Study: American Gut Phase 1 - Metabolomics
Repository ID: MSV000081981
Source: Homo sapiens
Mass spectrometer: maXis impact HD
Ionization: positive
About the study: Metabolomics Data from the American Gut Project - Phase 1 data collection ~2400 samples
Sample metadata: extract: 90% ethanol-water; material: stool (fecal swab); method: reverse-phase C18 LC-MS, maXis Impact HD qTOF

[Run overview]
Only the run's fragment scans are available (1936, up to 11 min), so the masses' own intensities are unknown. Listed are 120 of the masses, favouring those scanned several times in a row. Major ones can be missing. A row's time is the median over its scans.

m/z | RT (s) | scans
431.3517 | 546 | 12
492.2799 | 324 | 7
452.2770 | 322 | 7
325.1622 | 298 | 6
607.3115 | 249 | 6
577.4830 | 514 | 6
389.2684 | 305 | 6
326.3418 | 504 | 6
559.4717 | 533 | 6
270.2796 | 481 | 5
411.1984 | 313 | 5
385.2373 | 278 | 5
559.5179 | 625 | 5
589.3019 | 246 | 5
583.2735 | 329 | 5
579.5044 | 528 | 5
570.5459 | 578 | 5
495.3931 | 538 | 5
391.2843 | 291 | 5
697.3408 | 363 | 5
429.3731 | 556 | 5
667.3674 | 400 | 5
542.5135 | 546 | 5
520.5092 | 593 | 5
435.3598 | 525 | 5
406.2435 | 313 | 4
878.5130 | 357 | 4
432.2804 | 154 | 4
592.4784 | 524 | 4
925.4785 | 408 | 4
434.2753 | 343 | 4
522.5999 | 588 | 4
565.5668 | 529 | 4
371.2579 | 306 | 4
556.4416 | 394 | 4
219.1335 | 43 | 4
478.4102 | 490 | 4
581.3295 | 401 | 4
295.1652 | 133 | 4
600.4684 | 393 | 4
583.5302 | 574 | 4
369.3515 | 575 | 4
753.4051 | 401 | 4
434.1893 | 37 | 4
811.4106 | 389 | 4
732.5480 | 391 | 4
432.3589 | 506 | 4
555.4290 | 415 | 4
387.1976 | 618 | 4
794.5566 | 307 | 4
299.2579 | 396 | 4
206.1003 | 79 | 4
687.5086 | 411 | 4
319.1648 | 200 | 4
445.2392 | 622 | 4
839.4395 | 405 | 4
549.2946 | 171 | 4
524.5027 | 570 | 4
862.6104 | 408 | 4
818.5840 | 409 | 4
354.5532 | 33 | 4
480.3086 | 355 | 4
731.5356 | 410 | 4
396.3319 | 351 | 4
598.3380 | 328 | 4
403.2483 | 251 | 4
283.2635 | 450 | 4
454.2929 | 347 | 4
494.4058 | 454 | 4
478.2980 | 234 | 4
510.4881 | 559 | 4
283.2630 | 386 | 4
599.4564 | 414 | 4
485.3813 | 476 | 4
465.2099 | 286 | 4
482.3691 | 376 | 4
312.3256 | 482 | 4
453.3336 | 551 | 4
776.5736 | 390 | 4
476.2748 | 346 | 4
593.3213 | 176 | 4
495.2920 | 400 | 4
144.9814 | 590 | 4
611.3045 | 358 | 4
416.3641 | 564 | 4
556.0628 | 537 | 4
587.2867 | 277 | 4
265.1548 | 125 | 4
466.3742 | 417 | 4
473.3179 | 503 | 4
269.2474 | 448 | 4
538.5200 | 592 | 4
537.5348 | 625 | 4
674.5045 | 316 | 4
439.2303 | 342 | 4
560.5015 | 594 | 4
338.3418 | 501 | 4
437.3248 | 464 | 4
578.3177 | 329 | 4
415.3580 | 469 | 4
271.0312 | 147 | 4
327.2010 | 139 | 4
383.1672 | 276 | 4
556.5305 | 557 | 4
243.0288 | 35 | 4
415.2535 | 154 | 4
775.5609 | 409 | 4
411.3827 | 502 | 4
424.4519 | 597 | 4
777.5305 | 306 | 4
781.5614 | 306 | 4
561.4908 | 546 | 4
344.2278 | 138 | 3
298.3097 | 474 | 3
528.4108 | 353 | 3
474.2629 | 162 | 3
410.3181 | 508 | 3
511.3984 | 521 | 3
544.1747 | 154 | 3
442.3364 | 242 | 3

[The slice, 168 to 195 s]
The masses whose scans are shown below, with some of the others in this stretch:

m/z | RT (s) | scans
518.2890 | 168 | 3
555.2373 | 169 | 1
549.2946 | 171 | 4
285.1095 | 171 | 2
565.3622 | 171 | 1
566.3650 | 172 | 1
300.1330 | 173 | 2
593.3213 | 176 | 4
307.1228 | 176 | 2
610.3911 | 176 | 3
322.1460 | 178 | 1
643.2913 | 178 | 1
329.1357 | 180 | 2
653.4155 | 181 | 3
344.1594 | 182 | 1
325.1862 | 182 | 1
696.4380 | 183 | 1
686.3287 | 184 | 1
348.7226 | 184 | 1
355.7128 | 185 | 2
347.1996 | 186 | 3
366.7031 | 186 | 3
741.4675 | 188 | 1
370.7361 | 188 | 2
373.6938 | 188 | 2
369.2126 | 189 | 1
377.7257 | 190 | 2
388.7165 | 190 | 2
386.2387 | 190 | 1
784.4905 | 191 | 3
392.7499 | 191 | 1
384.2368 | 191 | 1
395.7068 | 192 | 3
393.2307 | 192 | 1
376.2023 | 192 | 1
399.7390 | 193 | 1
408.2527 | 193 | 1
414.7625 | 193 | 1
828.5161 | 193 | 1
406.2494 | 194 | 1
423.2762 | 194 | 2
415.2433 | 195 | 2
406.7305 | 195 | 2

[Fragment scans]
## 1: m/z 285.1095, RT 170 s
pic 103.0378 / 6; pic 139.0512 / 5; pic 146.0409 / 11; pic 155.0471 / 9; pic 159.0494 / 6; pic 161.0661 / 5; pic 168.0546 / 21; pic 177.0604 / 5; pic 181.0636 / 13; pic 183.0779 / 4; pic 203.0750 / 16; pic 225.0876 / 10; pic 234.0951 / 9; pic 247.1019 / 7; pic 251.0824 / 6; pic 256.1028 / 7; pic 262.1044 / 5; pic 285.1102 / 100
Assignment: Tentative composition C15H18NaO4+. A better scan would help confirm this.

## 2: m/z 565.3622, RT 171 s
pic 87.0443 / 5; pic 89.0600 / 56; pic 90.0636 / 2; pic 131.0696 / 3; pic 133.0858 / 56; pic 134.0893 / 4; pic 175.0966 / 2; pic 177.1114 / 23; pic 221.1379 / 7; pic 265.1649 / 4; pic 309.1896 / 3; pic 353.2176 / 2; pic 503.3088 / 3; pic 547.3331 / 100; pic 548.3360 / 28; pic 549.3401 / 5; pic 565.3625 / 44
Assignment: By mass alone: 89.0600 C4H9O2+, 87.0443 C4H7O2+. Possible markers: 89.0600 (polyethylene glycol unit).

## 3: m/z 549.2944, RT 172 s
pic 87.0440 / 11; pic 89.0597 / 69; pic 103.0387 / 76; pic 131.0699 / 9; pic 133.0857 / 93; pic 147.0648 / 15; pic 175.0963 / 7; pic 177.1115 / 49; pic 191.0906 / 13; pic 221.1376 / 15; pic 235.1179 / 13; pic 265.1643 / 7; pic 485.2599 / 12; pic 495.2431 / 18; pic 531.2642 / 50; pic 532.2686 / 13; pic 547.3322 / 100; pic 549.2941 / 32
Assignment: By mass alone: 103.0387 C4H7O3+, 89.0597 C4H9O2+, 87.0440 C4H7O2+. Possible markers: 89.0597 (polyethylene glycol unit).

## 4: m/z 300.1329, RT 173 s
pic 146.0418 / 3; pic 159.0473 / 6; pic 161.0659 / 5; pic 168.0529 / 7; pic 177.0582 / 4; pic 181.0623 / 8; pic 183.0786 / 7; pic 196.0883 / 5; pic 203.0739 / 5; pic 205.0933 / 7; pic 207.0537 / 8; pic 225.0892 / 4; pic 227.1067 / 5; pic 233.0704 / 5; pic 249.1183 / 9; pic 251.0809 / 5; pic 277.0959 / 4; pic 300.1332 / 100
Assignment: Tentative composition C11H19ClN7O+. A better scan would help confirm this.

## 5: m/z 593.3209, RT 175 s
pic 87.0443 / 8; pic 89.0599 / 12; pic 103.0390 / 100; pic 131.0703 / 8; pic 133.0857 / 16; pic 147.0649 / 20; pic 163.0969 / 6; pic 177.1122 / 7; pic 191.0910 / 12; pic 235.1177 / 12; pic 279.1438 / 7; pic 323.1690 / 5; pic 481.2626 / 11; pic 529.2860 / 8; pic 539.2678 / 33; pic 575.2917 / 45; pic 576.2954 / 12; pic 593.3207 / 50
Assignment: By mass alone: 131.0703 C6H11O3+, 103.0390 C4H7O3+, 89.0599 C4H9O2+, 87.0443 C4H7O2+.

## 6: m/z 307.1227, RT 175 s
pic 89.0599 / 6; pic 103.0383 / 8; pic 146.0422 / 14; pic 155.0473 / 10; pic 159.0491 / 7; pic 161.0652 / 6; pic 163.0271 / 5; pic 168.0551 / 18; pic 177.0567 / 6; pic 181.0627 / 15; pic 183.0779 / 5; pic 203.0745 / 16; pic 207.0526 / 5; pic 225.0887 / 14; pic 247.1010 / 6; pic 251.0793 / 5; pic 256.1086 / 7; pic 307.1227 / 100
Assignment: Neutral losses: C2H4O2 to 247.1010, C6H10O4 to 161.0652. By mass alone: 103.0383 C4H7O3+, 89.0599 C4H9O2+. Possible markers: 89.0599 (polyethylene glycol unit).

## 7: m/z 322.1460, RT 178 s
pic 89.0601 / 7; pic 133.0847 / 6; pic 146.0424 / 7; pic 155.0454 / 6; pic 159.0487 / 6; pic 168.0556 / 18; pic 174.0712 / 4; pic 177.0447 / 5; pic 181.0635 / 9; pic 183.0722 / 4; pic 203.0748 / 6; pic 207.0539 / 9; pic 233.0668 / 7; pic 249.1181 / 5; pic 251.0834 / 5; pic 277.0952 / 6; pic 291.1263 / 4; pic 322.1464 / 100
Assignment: By mass alone: 89.0601 C4H9O2+. Possible markers: 89.0601 (polyethylene glycol unit).

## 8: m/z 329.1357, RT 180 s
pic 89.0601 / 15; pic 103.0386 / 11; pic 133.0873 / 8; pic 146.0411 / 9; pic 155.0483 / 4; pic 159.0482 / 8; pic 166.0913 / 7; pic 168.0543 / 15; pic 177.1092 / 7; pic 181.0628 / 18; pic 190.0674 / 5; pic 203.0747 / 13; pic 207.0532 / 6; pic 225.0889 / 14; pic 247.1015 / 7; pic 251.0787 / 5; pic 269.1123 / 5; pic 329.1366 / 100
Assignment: By mass alone: 103.0386 C4H7O3+, 89.0601 C4H9O2+. Possible markers: 89.0601 (polyethylene glycol unit).

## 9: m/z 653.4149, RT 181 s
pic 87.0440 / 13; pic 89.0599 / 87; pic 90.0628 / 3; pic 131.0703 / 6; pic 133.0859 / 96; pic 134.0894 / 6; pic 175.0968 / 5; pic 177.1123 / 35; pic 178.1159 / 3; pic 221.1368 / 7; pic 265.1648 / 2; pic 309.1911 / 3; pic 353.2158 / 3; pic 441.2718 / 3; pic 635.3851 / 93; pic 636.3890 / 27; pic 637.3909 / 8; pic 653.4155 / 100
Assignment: By mass alone: 131.0703 C6H11O3+, 89.0599 C4H9O2+, 87.0440 C4H7O2+. Possible markers: 89.0599 (polyethylene glycol unit).

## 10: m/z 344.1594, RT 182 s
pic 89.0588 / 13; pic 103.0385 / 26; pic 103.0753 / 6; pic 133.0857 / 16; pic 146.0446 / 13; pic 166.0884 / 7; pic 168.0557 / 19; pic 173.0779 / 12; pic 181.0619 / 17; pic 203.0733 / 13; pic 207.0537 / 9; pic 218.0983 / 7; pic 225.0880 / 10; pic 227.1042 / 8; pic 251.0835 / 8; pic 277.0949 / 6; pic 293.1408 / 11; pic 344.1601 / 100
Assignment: By mass alone: 103.0385 C4H7O3+, 89.0588 C4H9O2+. Possible markers: 89.0588 (polyethylene glycol unit).

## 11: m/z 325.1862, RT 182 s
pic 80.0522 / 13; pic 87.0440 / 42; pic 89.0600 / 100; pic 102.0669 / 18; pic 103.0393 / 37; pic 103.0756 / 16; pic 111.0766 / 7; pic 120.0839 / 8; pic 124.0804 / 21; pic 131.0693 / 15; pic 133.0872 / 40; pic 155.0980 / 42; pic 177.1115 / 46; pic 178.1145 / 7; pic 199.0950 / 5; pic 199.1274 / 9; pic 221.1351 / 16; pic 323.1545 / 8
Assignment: Tentative composition C14H29O8+. A better scan would help confirm this. Confidence 0.82.
Peak formulas, by exact mass:
- m/z 87.0440 C4H7O2+
- m/z 89.0600 C4H9O2+
- m/z 103.0393 C4H7O3+
- m/z 103.0756 C5H11O2+
- m/z 131.0693 C6H11O3+
Candidates for C14H28O8 [M+H]+, with the chance of each:
- COC(=O)CCOCCOCCOCCOCCOCCO (21%)
- formylmethyl hexaethylene glycol, O=CCOCCOCCOCCOCCOCCOCCO (15%)
- CCOC(=O)COCCOCCOCCOCCOCCO (12%)
- something else (52%)

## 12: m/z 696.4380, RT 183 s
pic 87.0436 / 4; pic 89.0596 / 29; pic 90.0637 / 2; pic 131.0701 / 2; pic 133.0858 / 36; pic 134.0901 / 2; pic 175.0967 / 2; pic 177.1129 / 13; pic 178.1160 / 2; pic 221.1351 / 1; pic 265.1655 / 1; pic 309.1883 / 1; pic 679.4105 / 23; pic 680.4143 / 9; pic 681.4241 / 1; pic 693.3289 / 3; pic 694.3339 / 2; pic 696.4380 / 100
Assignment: [M+NH4]+ of C30H62O16, probably HO-PEG15-OH, OCCOCCOCCOCCOCCOCCOCCOCCOCCOCCOCCOCCOCCOCCOCCO. Confidence 0.76.
Peak formulas, by exact mass:
- m/z 87.0436 C4H7O2+
- m/z 89.0596 C4H9O2+
- m/z 131.0701 C6H11O3+
- m/z 175.0967 C8H15O4+
- m/z 679.4105 C30H63O16+ (loss of NH3)
- m/z 696.4380 precursor
Candidates for C30H62O16 [M+NH4]+, with the chance of each:
- HO-PEG15-OH, OCCOCCOCCOCCOCCOCCOCCOCCOCCOCCOCCOCCOCCOCCOCCO (76%)
- something else (24%)

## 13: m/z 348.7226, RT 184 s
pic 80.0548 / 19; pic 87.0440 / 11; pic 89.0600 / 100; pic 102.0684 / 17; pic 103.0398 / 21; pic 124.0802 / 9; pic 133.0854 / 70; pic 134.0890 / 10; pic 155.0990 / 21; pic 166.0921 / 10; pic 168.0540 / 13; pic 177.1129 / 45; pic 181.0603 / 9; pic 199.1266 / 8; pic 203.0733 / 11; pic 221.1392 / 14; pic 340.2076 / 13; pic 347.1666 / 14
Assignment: By mass alone: 103.0398 C4H7O3+, 89.0600 C4H9O2+, 87.0440 C4H7O2+. Possible markers: 89.0600 (polyethylene glycol unit).

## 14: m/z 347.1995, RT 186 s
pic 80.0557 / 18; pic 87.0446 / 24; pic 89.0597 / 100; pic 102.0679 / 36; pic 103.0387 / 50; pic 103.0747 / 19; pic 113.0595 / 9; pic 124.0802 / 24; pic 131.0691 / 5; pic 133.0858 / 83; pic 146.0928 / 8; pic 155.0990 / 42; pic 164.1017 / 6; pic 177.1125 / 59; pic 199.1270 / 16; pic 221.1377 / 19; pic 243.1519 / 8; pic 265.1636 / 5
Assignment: Probably not a sample metabolite as such: magnesium adduct ion, MgC18H31N2OS+. Confidence 0.64.

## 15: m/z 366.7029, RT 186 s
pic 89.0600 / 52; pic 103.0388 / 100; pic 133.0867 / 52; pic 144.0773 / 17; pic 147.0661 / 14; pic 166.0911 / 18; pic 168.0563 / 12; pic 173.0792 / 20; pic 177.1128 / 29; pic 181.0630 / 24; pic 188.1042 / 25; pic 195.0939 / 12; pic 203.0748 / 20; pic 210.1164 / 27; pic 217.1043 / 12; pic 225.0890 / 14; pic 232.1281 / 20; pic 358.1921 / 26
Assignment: By mass alone: 103.0388 C4H7O3+, 89.0600 C4H9O2+. Possible markers: 89.0600 (polyethylene glycol unit).

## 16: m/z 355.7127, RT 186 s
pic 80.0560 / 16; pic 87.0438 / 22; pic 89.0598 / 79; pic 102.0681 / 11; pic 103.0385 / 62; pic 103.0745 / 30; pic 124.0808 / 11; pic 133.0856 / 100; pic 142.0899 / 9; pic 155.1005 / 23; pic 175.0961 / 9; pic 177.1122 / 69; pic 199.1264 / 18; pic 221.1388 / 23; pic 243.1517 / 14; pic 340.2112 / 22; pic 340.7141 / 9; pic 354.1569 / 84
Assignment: By mass alone: 103.0385 C4H7O3+, 89.0598 C4H9O2+, 87.0438 C4H7O2+. Possible markers: 89.0598 (polyethylene glycol unit).

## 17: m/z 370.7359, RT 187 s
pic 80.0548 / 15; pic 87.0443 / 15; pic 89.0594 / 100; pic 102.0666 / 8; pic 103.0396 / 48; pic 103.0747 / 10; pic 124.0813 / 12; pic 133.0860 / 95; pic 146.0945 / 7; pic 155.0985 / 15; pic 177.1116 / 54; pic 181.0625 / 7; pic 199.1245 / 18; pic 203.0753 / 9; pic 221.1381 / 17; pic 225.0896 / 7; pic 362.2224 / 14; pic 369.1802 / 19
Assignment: By mass alone: 103.0396 C4H7O3+, 89.0594 C4H9O2+, 87.0443 C4H7O2+. Possible markers: 89.0594 (polyethylene glycol unit).

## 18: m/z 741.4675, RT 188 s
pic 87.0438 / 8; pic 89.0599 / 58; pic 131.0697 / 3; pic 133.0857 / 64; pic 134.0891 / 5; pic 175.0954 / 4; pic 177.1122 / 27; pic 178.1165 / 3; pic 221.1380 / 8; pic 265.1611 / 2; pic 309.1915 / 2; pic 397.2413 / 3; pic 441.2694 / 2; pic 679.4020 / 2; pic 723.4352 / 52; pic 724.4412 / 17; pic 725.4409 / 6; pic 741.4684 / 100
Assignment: By mass alone: 89.0599 C4H9O2+, 87.0438 C4H7O2+. Possible markers: 89.0599 (polyethylene glycol unit). Formula candidates: C42H65N2O9+ 0.26.

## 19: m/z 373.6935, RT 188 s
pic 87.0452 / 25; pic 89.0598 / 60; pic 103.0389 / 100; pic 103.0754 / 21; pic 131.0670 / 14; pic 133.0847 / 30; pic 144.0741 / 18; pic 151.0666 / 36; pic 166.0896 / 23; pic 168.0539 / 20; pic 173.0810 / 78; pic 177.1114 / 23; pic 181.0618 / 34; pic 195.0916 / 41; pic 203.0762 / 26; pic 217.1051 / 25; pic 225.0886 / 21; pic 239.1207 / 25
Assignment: By mass alone: 103.0389 C4H7O3+, 89.0598 C4H9O2+. Possible markers: 89.0598 (polyethylene glycol unit).

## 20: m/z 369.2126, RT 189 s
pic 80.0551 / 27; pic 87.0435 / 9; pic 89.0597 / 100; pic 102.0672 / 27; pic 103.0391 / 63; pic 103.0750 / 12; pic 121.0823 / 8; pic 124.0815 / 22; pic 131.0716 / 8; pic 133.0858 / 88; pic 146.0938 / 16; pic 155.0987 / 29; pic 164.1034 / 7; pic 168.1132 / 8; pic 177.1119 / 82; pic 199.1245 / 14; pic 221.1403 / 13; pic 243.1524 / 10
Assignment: Probably not a sample metabolite as such: magnesium adduct ion, MgC15H36NO5Cl+. Confidence 0.52.

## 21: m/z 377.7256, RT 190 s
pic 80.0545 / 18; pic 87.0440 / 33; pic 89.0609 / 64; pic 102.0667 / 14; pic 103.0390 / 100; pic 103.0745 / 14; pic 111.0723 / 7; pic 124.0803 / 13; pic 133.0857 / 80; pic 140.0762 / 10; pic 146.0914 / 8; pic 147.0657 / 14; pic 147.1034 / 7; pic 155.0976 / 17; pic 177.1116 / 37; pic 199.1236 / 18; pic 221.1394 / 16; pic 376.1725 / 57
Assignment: By mass alone: 146.0914 C5H12N3O2+, 103.0390 C4H7O3+, 87.0440 C4H7O2+.

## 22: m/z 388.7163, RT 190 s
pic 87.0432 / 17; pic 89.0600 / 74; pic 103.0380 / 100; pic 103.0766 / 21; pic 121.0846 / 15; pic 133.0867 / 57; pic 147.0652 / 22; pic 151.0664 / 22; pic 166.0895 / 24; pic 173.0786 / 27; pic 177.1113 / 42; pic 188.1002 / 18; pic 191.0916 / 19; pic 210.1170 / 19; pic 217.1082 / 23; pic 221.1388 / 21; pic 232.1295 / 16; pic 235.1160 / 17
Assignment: By mass alone: 103.0380 C4H7O3+, 89.0600 C4H9O2+, 87.0432 C4H7O2+. Possible markers: 89.0600 (polyethylene glycol unit).

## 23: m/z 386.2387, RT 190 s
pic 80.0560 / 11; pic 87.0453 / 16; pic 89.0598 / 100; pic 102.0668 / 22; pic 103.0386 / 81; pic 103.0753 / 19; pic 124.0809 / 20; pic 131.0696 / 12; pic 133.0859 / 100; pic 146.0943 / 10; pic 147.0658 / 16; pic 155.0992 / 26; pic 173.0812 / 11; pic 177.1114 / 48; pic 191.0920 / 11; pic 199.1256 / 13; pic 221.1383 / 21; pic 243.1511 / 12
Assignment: Tentative composition C16H36NO9+. Confidence 0.58.
Peak formulas, by exact mass:
- m/z 89.0598 C4H9O2+
- m/z 103.0386 C4H7O3+
- m/z 103.0753 C5H11O2+
- m/z 131.0696 C6H11O3+
- m/z 147.0658 C6H11O4+
- m/z 173.0812 C8H13O4+
- m/z 191.0920 C8H15O5+
- m/z 221.1383 C10H21O5+

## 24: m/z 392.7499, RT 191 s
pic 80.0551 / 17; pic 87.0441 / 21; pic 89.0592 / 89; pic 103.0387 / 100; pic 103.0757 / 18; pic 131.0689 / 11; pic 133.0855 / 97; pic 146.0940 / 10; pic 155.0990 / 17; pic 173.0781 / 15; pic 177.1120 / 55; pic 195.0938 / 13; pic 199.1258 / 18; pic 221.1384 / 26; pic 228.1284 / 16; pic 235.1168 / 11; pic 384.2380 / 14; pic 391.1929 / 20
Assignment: By mass alone: 103.0757 C5H11O2+, 103.0387 C4H7O3+, 89.0592 C4H9O2+, 87.0441 C4H7O2+. Possible markers: 89.0592 (polyethylene glycol unit).

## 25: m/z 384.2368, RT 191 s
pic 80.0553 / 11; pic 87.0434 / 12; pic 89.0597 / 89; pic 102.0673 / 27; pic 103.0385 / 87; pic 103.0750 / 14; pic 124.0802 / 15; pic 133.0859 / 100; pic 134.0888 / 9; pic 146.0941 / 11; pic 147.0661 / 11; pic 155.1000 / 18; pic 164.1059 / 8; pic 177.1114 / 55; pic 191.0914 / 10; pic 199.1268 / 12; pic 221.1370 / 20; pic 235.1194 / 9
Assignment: By mass alone: 103.0385 C4H7O3+, 89.0597 C4H9O2+, 87.0434 C4H7O2+. Possible markers: 89.0597 (polyethylene glycol unit). Formula candidates: C20H34NO6+ 0.37.

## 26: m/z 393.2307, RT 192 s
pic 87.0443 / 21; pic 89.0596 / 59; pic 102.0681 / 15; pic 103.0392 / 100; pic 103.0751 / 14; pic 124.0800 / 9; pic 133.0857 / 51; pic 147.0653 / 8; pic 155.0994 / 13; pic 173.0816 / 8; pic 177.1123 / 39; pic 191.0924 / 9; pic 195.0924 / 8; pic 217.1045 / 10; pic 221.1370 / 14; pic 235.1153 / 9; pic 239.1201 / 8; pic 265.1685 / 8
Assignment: Probably not a sample metabolite as such: magnesium adduct ion, MgC13H36N3O7Na+. Confidence 0.54.

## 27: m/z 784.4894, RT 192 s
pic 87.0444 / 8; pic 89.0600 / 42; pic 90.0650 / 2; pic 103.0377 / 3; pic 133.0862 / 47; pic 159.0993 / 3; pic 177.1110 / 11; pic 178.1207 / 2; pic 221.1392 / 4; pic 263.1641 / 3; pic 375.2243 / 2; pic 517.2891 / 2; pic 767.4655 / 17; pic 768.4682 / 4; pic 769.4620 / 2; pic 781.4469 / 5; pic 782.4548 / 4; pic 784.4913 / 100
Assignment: [M+NH4]+ of C34H70O18, probably HO-PEG17-OH, OCCOCCOCCOCCOCCOCCOCCOCCOCCOCCOCCOCCOCCOCCOCCOCCOCCO. Confidence 0.78. Likely class: Organooxygen compounds.
Peak formulas, by exact mass:
- m/z 87.0444 C4H7O2+
- m/z 89.0600 C4H9O2+
- m/z 221.1392 C10H21O5+
- m/z 263.1641 C16H23O3+
- m/z 767.4655 C34H71O18+ (loss of NH3)
- m/z 784.4913 precursor
Candidates for C34H70O18 [M+NH4]+, with the chance of each:
- HO-PEG17-OH, OCCOCCOCCOCCOCCOCCOCCOCCOCCOCCOCCOCCOCCOCCOCCOCCOCCO (78%)
- something else (22%)

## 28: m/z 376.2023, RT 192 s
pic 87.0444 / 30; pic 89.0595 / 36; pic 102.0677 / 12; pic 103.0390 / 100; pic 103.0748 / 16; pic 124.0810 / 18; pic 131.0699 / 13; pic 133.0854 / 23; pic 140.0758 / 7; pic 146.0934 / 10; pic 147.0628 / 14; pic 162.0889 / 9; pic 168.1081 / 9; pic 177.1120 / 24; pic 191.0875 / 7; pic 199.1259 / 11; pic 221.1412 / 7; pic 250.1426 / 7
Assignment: Probably not a sample metabolite as such: magnesium adduct ion, MgC13H33N2O7Na+. Confidence 0.59.

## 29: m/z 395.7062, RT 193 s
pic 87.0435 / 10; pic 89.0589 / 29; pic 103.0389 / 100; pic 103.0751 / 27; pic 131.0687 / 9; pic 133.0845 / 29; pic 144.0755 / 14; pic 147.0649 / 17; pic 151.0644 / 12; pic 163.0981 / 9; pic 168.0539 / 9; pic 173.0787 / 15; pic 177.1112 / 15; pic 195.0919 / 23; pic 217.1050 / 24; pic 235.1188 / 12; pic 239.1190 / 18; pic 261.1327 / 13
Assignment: By mass alone: 103.0389 C4H7O3+, 89.0589 C4H9O2+, 87.0435 C4H7O2+. Possible markers: 89.0589 (polyethylene glycol unit).

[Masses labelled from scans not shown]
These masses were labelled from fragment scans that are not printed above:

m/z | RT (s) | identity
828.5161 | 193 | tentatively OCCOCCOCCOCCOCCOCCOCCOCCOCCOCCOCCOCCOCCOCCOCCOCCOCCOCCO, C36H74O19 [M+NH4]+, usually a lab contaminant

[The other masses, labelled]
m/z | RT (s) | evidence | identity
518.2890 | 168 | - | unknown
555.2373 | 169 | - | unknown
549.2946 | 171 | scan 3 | unknown
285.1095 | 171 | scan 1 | tentatively C15H18NaO4+, in a PEG-type series, so probably a contaminant
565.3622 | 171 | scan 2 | unknown
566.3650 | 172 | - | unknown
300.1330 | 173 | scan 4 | tentatively C11H19ClN7O+
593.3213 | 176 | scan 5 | unknown
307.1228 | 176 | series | probably a PEG-type polymer or detergent, one of a series 44.026 Da apart in neutral mass
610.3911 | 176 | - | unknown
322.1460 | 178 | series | probably a PEG-type polymer or detergent, one of a series 44.026 Da apart in neutral mass
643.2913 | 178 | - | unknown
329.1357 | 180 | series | probably a PEG-type polymer or detergent, one of a series 44.026 Da apart in neutral mass
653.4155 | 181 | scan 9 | unknown
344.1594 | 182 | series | probably a PEG-type polymer or detergent, one of a series 44.026 Da apart in neutral mass
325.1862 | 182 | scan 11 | tentatively C14H29O8+
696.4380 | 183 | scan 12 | likely HO-PEG15-OH, C30H62O16 [M+NH4]+, usually a lab contaminant
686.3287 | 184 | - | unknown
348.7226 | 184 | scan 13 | unknown
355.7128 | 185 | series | probably a PEG-type polymer or detergent, one of a series 44.026 Da apart in neutral mass
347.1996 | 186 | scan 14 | probably a magnesium adduct ion
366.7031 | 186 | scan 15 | unknown
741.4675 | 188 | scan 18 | unknown
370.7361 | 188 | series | probably a PEG-type polymer or detergent, one of a series 44.026 Da apart in neutral mass
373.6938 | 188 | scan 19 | unknown
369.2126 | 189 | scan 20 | probably a magnesium adduct ion
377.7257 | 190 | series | probably a PEG-type polymer or detergent, one of a series 44.026 Da apart in neutral mass
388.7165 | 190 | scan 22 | unknown
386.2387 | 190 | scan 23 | tentatively C16H36NO9+, in a PEG-type series, so probably a contaminant
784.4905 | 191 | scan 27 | likely HO-PEG17-OH, C34H70O18 [M+NH4]+, usually a lab contaminant
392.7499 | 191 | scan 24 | unknown
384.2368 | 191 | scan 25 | unknown
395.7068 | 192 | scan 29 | unknown
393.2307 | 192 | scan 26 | probably a magnesium adduct ion, in a PEG-type series, so probably a contaminant
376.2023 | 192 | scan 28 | probably a magnesium adduct ion
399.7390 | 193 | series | probably a PEG-type polymer or detergent, one of a series 44.026 Da apart in neutral mass
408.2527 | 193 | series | probably a PEG-type polymer or detergent, one of a series 44.026 Da apart in neutral mass
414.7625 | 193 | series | probably a PEG-type polymer or detergent, one of a series 44.026 Da apart in neutral mass
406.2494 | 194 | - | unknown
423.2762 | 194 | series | probably a PEG-type polymer or detergent, one of a series 44.026 Da apart in neutral mass
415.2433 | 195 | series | probably a PEG-type polymer or detergent, one of a series 44.026 Da apart in neutral mass
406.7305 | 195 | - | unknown